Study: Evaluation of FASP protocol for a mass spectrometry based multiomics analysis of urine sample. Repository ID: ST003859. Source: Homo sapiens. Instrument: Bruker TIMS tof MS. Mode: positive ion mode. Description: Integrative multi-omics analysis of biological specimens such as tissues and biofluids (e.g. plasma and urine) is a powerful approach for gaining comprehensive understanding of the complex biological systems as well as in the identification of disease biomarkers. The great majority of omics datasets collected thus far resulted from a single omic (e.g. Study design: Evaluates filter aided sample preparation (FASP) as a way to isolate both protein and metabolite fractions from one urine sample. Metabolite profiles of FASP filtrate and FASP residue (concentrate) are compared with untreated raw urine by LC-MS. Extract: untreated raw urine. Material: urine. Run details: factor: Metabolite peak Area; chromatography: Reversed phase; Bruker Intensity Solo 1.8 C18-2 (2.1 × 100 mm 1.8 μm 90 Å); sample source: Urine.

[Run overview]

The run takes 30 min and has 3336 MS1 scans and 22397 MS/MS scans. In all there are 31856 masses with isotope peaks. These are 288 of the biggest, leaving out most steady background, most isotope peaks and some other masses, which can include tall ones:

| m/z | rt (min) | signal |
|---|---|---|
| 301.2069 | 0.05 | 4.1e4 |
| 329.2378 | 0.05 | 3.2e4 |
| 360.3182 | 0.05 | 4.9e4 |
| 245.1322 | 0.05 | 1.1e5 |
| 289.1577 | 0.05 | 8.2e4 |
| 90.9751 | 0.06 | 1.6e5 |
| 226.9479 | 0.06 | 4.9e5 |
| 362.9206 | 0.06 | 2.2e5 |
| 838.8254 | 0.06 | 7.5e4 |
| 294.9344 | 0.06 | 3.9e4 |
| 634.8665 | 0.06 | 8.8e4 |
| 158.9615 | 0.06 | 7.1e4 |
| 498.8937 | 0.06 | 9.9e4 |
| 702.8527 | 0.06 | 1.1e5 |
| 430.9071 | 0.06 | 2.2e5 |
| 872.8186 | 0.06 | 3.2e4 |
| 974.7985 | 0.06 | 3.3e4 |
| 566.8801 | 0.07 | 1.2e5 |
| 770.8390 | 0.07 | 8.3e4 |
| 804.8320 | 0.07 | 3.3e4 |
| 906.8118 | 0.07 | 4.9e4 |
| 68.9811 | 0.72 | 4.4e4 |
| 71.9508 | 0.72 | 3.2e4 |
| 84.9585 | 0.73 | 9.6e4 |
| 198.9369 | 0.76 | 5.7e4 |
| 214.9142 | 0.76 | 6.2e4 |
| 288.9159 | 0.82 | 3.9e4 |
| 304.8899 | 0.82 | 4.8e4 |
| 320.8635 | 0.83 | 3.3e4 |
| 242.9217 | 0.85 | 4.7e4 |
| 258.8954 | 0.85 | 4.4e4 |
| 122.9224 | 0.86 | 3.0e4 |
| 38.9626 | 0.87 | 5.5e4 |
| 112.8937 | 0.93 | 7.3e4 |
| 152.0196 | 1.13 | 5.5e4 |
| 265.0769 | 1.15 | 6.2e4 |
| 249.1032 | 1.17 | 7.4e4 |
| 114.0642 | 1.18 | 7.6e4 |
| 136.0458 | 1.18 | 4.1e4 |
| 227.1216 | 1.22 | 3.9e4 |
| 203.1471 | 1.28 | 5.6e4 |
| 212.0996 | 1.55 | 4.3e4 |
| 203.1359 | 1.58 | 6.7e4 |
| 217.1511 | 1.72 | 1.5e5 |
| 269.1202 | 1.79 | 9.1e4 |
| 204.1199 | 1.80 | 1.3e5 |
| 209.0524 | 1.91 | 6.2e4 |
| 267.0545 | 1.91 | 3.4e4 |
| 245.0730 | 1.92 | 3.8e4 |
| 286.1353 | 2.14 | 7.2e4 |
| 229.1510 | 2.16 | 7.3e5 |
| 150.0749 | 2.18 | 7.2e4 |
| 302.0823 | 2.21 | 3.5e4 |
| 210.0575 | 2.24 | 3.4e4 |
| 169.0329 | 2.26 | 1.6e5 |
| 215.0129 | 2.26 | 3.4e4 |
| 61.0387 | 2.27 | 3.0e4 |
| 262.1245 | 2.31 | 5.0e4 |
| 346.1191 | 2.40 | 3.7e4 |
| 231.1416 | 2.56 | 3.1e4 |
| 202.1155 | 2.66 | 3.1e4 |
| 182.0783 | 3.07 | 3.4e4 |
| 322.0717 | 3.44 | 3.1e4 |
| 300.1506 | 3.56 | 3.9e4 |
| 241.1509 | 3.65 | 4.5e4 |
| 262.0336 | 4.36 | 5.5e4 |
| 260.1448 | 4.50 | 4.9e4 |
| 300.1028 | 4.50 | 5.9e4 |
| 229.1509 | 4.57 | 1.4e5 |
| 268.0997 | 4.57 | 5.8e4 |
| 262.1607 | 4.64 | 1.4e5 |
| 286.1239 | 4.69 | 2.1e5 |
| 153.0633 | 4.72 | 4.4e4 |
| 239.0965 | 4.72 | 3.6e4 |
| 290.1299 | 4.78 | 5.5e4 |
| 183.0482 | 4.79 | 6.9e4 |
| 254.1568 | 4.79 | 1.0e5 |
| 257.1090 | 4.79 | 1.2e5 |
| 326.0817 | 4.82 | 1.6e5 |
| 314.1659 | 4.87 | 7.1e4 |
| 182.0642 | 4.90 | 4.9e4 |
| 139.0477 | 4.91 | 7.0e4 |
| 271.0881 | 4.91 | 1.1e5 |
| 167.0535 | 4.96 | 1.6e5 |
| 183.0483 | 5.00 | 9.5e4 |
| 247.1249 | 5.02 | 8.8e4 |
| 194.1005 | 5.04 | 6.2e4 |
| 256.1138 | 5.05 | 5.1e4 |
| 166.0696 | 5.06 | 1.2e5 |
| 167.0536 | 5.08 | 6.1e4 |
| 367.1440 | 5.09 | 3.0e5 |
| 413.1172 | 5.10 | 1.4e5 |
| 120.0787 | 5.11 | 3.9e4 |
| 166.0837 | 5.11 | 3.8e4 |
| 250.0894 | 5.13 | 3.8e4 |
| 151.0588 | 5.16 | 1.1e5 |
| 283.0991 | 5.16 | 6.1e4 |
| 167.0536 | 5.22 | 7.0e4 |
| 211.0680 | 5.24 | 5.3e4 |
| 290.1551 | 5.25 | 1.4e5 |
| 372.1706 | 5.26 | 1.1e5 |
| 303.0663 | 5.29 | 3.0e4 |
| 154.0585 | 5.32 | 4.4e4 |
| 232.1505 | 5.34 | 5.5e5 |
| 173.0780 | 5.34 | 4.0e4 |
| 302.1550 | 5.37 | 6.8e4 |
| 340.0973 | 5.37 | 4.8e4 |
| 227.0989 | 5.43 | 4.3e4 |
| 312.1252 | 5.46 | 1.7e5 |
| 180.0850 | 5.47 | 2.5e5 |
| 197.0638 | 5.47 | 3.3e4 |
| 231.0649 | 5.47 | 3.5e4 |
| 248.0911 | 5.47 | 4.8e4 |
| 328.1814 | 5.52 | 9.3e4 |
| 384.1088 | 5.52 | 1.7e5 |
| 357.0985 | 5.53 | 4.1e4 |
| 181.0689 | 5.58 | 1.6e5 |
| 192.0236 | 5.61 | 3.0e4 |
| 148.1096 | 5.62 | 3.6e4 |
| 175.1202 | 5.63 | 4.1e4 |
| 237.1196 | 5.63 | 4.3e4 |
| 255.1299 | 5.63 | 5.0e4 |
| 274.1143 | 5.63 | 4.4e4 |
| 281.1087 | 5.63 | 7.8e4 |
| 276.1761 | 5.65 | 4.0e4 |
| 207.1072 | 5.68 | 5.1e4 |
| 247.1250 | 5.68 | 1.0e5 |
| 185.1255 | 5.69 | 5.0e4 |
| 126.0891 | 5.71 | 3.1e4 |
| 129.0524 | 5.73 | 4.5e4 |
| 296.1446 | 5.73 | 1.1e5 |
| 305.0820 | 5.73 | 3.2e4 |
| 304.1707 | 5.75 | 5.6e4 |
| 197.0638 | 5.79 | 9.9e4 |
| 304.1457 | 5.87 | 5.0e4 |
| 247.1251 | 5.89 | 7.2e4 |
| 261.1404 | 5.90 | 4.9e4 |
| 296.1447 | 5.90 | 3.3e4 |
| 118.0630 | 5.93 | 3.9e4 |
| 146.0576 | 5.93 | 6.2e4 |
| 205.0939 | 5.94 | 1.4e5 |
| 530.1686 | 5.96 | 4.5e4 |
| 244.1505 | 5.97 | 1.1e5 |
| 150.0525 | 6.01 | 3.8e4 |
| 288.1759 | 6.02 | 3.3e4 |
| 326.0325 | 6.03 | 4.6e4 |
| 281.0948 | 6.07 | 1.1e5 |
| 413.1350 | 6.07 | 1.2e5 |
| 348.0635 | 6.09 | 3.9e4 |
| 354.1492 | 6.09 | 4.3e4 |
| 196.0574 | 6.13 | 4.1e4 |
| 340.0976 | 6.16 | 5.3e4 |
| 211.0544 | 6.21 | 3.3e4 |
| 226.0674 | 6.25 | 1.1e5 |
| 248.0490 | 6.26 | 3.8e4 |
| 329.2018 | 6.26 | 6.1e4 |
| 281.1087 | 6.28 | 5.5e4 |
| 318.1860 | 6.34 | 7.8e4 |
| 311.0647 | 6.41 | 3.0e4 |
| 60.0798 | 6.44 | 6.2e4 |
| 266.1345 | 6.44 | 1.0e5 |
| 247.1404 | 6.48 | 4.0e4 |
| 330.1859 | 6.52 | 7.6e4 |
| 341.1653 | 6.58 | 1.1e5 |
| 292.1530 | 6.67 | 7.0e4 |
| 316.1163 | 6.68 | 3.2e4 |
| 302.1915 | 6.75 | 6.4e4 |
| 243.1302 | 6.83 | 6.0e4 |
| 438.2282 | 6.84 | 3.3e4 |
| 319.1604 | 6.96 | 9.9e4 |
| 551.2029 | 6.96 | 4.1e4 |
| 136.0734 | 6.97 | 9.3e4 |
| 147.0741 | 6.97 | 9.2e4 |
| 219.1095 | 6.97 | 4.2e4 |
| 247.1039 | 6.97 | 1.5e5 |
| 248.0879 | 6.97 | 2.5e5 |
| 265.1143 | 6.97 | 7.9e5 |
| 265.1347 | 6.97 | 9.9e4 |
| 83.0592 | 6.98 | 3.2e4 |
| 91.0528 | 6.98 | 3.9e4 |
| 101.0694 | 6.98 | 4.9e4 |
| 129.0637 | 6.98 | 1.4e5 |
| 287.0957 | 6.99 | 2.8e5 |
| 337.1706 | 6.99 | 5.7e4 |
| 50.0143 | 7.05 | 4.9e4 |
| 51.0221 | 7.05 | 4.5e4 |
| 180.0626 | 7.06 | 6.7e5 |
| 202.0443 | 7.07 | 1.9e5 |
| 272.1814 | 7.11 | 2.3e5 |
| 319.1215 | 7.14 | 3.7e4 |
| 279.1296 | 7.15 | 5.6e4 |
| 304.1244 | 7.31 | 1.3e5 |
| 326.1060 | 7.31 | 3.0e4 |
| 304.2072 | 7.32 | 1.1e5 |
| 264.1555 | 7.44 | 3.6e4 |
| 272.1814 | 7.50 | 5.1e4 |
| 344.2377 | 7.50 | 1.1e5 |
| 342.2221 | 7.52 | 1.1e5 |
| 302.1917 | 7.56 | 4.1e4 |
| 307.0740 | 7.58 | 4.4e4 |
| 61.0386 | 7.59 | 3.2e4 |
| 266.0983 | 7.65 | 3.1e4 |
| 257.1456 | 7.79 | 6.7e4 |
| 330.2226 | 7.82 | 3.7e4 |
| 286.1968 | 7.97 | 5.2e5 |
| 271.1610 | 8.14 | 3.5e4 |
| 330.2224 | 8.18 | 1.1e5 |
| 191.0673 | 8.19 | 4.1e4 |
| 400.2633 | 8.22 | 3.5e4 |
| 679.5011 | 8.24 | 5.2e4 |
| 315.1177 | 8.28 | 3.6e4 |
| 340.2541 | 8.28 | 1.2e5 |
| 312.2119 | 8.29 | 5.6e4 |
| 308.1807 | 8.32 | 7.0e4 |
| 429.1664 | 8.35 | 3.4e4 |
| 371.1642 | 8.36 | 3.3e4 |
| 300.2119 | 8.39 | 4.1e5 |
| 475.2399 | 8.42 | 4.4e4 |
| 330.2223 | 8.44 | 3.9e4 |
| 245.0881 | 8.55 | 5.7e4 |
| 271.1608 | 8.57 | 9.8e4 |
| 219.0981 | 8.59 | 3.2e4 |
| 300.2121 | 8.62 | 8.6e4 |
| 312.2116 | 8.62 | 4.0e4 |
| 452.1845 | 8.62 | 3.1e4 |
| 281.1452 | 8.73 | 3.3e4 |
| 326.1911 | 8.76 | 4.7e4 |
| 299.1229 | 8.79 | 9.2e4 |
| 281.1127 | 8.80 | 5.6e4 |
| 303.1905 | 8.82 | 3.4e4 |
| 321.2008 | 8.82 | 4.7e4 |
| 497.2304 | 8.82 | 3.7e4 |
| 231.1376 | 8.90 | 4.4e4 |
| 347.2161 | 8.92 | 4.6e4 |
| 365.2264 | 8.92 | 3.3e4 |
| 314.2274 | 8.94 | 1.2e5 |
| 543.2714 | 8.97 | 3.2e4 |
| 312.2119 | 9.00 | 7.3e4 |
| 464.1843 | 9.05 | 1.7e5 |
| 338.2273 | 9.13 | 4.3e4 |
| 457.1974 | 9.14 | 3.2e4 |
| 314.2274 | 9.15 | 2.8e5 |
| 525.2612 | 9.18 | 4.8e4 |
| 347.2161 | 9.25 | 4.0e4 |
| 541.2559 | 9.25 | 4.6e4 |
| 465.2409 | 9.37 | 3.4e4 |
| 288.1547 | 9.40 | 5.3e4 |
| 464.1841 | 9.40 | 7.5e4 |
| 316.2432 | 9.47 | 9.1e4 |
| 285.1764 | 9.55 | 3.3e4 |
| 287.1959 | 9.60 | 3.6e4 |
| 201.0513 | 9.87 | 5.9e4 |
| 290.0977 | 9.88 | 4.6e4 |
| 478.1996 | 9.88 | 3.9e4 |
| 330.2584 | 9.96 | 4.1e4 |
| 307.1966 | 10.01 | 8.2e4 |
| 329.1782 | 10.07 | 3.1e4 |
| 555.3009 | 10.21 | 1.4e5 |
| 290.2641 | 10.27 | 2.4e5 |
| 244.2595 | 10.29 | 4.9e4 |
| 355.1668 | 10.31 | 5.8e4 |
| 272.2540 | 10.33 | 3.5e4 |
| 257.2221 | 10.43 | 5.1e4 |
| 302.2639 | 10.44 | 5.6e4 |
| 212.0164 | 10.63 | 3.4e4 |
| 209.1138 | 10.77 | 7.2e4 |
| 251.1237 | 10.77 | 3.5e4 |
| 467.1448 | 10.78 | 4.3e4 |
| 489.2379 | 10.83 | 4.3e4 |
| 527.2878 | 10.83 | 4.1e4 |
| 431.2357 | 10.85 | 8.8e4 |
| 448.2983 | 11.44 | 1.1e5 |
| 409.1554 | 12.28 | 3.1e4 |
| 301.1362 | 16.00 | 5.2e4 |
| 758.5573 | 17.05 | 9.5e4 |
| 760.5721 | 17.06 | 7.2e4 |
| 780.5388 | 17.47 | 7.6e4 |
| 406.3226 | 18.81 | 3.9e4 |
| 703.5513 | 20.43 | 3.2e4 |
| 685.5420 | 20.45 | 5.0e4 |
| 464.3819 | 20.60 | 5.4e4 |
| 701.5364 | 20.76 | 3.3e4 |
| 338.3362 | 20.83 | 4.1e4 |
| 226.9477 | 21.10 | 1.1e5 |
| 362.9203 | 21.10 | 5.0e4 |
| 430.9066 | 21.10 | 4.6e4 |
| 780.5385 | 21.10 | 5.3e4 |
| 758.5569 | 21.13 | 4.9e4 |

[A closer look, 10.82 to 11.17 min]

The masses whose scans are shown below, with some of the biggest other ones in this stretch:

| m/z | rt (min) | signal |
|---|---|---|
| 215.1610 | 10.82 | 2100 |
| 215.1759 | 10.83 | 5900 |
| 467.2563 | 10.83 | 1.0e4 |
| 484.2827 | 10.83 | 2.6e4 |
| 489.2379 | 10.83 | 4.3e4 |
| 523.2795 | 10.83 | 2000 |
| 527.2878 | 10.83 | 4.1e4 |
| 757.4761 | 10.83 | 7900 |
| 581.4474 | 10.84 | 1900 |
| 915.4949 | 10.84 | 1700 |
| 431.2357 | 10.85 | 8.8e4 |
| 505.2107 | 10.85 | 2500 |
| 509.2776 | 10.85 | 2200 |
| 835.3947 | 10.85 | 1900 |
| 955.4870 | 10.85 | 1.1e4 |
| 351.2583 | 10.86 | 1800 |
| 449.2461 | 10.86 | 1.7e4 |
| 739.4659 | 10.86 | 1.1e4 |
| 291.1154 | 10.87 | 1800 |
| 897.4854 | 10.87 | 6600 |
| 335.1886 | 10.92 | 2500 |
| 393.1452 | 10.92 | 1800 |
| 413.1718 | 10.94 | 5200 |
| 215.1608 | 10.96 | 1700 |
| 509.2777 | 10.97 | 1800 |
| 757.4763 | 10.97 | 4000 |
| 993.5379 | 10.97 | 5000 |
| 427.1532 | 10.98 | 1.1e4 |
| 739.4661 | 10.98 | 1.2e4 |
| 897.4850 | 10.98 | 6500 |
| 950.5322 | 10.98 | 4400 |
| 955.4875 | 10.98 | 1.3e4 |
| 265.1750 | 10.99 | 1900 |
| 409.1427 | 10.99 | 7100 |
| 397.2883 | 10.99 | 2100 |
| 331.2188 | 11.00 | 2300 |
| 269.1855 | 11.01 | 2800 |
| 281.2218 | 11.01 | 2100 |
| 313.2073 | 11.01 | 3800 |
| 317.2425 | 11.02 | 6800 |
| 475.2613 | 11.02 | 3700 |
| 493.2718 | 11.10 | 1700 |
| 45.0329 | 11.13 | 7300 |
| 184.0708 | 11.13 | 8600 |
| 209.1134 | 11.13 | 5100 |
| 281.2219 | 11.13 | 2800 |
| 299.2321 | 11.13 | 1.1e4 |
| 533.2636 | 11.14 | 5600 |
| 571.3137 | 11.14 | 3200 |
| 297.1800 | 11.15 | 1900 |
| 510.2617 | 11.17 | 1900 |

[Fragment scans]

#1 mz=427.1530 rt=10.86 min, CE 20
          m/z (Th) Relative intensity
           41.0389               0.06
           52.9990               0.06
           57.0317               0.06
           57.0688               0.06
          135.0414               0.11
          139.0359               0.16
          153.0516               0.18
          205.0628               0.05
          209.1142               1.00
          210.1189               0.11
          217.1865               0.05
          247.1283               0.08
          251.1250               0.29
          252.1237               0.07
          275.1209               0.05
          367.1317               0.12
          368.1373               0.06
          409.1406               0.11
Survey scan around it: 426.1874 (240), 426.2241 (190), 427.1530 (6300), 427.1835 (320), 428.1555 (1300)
Mass differences fit H2O to 409.1406, C2H4O2 to 367.1317, C6H8O6 to 251.1250. Ion formula probably C20H27O10+. A better scan would help confirm this. (p = 0.80)

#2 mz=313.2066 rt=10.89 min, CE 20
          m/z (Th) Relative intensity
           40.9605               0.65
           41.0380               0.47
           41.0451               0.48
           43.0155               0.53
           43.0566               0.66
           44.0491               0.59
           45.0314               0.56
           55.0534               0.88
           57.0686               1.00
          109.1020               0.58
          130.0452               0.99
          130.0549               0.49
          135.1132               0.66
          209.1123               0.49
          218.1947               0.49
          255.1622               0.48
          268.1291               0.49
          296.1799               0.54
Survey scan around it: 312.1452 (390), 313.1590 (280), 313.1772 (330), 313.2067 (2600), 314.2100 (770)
Mass differences fit NH3 to 296.1799. Ion C16H29N2O4+, likely [M+H]+ of C16H28N2O4; structure open. A better scan would help confirm this. (p = 0.71)

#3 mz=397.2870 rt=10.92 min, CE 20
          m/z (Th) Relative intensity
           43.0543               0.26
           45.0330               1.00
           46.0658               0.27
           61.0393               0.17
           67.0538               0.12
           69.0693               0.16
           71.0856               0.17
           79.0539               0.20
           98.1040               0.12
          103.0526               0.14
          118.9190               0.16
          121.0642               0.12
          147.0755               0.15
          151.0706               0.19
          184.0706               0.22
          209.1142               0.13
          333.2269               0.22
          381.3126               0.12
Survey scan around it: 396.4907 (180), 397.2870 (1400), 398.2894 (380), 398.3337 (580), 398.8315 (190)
Low-mass fragments fit 71.0856 C5H11+, 69.0693 C5H9+, 46.0658 C2H8N+, 45.0330 C2H5O+, 43.0543 C3H7+.

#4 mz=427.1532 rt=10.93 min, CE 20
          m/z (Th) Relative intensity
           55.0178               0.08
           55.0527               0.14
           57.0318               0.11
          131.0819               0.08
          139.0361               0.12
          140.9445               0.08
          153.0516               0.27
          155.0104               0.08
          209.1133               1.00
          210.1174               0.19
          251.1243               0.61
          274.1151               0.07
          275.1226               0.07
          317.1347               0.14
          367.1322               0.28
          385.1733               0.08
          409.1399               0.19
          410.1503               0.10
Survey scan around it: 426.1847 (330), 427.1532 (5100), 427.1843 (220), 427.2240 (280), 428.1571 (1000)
Mass differences fit H2O to 409.1399, C2H4O2 to 367.1322, C6H8O6 to 251.1243. Ion formula probably C20H27O10+. A better scan would help confirm this. Much of the strong signal is not assigned to this ion.

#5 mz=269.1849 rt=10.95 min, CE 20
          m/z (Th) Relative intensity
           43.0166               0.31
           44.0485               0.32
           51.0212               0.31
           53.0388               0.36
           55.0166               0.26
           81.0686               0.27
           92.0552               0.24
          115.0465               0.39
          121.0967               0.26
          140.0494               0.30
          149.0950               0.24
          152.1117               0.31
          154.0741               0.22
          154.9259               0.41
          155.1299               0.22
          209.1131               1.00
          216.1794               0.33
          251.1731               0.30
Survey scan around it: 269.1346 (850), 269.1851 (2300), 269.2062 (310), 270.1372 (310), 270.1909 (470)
Mass differences fit H2O to 251.1731. Ion formula probably C19H25O+. A better scan would help confirm this. Much of the strong signal is not assigned to this ion.

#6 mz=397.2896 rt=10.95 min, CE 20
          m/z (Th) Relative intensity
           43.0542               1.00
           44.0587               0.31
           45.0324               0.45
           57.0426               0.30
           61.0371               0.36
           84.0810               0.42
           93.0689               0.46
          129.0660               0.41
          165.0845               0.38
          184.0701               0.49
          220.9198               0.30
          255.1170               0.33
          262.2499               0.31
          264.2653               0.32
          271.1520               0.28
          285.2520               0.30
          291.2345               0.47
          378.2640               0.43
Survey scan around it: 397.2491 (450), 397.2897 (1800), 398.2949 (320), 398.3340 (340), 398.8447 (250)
Low-mass fragments fit 84.0810 C5H10N+, 57.0426 C2H5N2+, 45.0324 C2H5O+, 43.0542 C3H7+. Often a marker: 84.0810 (lysine or pipecolate immonium); isomers are possible.

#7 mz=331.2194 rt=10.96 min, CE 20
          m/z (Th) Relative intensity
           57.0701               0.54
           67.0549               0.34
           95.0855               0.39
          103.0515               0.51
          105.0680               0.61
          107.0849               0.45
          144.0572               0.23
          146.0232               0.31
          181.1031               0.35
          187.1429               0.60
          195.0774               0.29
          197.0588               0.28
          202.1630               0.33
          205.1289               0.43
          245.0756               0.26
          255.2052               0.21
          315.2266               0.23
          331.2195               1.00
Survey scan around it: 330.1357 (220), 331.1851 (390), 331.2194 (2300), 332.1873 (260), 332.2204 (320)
Ion formula probably C16H31N2O5+. This ion alone may not settle the call. (p = 0.74)

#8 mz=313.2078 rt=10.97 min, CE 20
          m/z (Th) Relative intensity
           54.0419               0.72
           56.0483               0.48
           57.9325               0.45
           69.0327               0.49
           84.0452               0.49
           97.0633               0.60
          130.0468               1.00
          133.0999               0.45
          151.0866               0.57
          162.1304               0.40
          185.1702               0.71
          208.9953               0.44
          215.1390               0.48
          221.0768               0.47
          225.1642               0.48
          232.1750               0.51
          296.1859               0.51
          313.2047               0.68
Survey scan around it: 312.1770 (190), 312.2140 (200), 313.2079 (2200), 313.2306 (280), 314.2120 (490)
Low-mass fragments fit 84.0452 C4H6NO+, 56.0483 C3H6N+. Often a marker: 84.0452 (glutamate or glutamine fragment); isomers are possible.

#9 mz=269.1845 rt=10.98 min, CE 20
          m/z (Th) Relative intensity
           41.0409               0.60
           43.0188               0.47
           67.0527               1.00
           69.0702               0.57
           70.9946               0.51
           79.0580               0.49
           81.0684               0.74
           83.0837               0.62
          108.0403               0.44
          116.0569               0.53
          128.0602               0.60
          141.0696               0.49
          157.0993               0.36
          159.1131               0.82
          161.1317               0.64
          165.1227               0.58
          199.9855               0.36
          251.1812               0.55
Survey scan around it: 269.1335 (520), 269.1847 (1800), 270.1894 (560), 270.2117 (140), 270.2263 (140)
Low-mass fragments fit 83.0837 C6H11+, 69.0702 C5H9+, 43.0188 C2H3O+. Tentative formulas, best first: C14H25N2O3+, score 0.45.

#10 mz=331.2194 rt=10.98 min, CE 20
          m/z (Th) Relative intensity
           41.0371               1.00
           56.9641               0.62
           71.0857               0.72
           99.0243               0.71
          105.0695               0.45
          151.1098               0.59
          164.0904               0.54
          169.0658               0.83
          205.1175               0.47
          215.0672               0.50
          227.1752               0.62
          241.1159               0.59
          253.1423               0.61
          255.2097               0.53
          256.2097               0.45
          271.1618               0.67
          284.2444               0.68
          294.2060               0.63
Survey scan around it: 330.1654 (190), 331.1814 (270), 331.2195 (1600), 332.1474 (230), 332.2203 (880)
Low-mass fragments fit 71.0857 C5H11+, 41.0371 C3H5+.

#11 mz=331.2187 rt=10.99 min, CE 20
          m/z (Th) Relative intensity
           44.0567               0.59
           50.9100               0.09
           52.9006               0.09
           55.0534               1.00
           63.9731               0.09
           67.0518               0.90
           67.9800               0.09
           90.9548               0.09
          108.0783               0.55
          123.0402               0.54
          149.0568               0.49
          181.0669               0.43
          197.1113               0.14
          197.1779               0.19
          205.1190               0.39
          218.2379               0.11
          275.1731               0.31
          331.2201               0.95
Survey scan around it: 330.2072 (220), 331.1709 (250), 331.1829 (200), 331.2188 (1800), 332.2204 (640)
Ion formula probably C16H31N2O5+. This ion alone may not settle the call.

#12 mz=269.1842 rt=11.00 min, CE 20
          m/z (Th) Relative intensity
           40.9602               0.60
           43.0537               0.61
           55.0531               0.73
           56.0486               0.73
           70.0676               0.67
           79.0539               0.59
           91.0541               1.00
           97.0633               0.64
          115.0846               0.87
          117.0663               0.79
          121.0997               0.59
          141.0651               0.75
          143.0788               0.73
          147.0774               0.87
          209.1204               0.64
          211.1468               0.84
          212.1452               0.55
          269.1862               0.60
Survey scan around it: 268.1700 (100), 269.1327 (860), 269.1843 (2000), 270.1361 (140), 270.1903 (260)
Tentative formulas, best first: C14H25N2O3+, score 0.81. The first would be C14H24N2O3 as [M+H]+. Under C14H25N2O3+: peaks explained: 147.0774 C5H11N2O3+, 141.0651 C6H9N2O2+, 117.0663 C4H9N2O2+, 115.0846 C5H11N2O+, 91.0541 C7H7+, 55.0531 C4H7+.

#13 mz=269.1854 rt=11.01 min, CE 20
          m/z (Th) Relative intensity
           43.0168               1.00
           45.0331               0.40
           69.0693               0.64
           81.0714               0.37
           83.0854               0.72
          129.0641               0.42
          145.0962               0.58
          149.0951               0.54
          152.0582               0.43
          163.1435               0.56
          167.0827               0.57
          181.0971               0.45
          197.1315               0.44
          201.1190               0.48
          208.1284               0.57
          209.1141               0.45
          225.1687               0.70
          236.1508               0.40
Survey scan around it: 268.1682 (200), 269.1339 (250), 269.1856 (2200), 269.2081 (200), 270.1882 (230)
Ion formula probably C19H25O+. A better scan would help confirm this. Much of the strong signal is not assigned to this ion.

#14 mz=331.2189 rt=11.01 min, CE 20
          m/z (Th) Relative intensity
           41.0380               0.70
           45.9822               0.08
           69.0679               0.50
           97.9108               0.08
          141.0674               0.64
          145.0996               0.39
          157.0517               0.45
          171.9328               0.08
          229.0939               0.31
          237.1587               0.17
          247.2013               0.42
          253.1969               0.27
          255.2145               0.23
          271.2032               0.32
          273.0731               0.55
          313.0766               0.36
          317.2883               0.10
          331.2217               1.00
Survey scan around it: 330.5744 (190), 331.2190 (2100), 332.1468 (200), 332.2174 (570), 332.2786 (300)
Ion formula probably C16H31N2O5+. This ion alone may not settle the call. (p = 0.58)

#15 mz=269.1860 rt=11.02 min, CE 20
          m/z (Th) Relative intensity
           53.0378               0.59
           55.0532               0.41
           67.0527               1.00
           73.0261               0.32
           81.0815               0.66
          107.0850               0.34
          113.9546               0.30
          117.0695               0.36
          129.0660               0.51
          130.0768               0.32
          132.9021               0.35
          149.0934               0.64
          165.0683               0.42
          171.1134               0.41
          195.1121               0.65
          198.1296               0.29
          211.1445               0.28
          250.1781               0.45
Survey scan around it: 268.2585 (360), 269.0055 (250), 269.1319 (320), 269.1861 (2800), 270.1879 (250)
Ion formula probably C19H25O+. A better scan would help confirm this. Much of the strong signal is not assigned to this ion.

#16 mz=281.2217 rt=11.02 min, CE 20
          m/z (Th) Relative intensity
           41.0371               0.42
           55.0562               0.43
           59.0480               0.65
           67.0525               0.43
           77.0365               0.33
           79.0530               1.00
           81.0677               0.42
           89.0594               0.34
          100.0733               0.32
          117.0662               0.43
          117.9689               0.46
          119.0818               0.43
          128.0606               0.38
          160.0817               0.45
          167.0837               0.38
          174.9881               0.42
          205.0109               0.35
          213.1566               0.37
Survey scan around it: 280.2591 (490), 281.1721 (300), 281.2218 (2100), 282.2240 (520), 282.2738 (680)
Low-mass fragments fit 89.0594 C4H9O2+, 59.0480 C3H7O+, 41.0371 C3H5+. Often a marker: 89.0594 (polyethylene glycol unit); isomers are possible.

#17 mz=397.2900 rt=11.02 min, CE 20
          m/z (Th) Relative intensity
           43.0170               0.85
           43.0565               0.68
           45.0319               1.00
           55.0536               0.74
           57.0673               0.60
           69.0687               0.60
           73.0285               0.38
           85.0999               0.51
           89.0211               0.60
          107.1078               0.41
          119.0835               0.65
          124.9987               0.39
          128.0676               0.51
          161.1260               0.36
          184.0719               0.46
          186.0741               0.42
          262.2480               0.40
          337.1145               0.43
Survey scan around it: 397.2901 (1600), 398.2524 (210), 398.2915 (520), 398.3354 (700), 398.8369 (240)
Low-mass fragments fit 89.0211 C3H5O3+, 69.0687 C5H9+, 55.0536 C4H7+, 45.0319 C2H5O+, 43.0170 C2H3O+.

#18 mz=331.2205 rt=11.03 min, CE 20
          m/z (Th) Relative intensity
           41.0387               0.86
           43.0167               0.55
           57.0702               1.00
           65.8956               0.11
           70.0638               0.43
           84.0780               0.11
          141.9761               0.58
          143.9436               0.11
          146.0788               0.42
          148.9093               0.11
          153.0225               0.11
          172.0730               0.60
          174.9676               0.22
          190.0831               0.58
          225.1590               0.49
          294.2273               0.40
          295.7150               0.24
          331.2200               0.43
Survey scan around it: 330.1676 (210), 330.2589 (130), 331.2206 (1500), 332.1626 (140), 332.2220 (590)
Ion formula probably C16H31N2O5+. This ion alone may not settle the call. (p = 0.82)

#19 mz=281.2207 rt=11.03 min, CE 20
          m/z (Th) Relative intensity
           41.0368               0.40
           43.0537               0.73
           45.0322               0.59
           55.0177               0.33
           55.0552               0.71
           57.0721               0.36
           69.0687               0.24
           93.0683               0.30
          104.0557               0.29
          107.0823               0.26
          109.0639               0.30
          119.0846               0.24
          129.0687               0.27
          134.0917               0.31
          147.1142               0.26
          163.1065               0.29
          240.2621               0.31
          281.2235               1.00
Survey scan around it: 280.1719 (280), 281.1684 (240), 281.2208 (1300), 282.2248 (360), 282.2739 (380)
Low-mass fragments fit 55.0552 C4H7+, 55.0177 C3H3O+, 45.0322 C2H5O+, 43.0537 C3H7+, 41.0368 C3H5+. Tentative formulas, best first: C16H29N2O2+, score 0.37.

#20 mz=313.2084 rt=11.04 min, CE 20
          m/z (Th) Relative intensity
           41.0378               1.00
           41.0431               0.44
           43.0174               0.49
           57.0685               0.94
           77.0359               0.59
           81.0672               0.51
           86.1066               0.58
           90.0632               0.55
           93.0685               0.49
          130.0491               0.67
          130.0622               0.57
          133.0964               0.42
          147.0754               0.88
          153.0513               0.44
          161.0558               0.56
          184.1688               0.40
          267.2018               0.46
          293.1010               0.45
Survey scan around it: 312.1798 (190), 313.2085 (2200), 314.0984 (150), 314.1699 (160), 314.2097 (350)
Mass differences fit CH2O2 to 267.2018, C5H7NO3 to 184.1688. Ion C16H29N2O4+, likely [M+H]+ of C16H28N2O4; structure open. (p = 0.72) Class: Carboxylic acids and derivatives. A better scan would help confirm this.

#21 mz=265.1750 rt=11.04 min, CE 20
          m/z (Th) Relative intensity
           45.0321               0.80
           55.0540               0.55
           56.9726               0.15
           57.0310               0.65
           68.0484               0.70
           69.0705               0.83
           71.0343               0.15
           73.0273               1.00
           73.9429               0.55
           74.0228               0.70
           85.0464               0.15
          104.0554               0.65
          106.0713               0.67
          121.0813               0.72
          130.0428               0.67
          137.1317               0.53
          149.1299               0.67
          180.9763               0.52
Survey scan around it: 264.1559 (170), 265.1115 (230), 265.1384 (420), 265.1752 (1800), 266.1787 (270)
Ion formula probably C16H25O3+. A better scan would help confirm this. Much of the strong signal is not assigned to this ion.

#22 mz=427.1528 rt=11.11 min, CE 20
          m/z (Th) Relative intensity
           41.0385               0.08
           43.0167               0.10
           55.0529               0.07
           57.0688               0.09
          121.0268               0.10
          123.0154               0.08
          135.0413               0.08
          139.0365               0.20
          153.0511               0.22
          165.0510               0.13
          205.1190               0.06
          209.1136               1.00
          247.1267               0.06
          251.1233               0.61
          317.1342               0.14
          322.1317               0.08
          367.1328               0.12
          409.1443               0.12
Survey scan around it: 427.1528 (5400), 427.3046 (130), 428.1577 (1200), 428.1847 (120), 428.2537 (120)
Mass differences fit H2O to 409.1443, C2H4O2 to 367.1328, C6H8O6 to 251.1233. Ion formula probably C20H27O10+. A better scan would help confirm this. Much of the strong signal is not assigned to this ion.

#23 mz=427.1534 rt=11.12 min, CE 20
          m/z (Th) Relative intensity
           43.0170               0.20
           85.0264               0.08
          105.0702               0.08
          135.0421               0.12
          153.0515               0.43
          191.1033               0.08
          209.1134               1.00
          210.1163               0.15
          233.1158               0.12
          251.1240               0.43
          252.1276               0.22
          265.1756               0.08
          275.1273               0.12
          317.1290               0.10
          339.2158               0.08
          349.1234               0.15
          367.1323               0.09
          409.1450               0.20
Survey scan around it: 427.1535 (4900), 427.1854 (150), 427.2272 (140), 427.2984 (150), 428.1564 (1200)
Mass differences fit H2O to 409.1450, C6H8O6 to 251.1240. Ion formula probably C20H27O10+. A better scan would help confirm this. Much of the strong signal is not assigned to this ion.

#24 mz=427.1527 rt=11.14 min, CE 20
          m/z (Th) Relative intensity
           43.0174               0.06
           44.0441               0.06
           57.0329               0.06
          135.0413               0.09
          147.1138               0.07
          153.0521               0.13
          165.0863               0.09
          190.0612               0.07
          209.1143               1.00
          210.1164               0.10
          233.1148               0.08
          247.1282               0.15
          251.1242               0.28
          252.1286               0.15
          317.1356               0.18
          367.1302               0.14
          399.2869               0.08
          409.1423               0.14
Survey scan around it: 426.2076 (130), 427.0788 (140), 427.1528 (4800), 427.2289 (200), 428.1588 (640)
Mass differences fit H2O to 409.1423, C2H4O2 to 367.1302, C6H8O6 to 251.1242. Ion formula probably C20H27O10+. A better scan would help confirm this. (p = 0.78)

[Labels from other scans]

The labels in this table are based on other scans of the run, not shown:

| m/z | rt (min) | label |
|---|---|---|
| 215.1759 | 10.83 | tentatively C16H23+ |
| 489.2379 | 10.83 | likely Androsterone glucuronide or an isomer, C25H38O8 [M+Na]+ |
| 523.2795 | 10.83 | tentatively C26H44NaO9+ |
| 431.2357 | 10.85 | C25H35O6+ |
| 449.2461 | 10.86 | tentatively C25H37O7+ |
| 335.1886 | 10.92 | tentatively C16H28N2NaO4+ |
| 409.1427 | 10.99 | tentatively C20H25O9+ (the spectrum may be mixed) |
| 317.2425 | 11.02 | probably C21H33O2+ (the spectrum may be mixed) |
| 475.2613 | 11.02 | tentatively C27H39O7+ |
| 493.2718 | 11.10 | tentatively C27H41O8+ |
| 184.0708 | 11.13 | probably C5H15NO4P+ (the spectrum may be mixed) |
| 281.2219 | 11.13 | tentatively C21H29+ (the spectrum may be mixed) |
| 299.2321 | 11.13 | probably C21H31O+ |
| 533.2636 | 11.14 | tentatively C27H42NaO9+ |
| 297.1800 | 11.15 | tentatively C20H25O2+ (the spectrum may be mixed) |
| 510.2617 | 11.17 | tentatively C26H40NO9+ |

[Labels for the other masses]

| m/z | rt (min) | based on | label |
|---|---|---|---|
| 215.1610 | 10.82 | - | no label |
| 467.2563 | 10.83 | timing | probably [M+H]+ of the molecule that gives 489.2379 (likely Androsterone glucuronide or an isomer) |
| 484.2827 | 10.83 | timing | probably [M+NH4]+ of the molecule that gives 489.2379 (likely Androsterone glucuronide or an isomer) |
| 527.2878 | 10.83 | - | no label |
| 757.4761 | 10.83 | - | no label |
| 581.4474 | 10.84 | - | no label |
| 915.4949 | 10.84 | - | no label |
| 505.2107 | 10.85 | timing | probably [M+K]+ of the molecule that gives 489.2379 (likely Androsterone glucuronide or an isomer) |
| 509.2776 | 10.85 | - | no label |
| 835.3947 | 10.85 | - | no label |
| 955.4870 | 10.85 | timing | probably [2M+Na]+ of the molecule that gives 489.2379 (likely Androsterone glucuronide or an isomer) |
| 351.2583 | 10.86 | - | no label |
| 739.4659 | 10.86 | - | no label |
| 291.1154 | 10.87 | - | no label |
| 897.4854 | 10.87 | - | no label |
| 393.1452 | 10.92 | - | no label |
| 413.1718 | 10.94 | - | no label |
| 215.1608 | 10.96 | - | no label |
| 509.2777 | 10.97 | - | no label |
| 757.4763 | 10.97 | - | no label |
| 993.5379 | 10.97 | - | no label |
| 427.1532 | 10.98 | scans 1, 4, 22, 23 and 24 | tentatively C20H27O10+ |
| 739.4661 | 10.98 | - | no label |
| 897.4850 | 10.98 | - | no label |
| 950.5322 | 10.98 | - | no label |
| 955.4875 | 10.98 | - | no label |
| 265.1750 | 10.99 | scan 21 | tentatively C16H25O3+ (the spectrum may be mixed) |
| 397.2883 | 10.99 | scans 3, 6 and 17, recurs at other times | no label (perhaps background, or a peak's tail) |
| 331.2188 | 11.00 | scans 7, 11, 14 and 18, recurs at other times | tentatively C16H31N2O5+ (perhaps background, or a peak's tail) |
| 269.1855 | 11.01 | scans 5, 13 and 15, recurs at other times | tentatively C19H25O+ (the spectrum may be mixed) (perhaps background, or a peak's tail) |
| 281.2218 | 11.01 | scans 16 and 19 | no label |
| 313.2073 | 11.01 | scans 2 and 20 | probably C16H28N2O4 [M+H]+ |
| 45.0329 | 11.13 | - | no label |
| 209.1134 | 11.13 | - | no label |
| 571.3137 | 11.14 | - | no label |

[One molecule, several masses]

- At 10.83 min, 5 masses probably come from one molecule, likely Androsterone glucuronide or an isomer (C25H38O8): 489.2379 [M+Na]+, 467.2563 [M+H]+, 484.2827 [M+NH4]+, 505.2107 [M+K]+ and 955.4870 [2M+Na]+.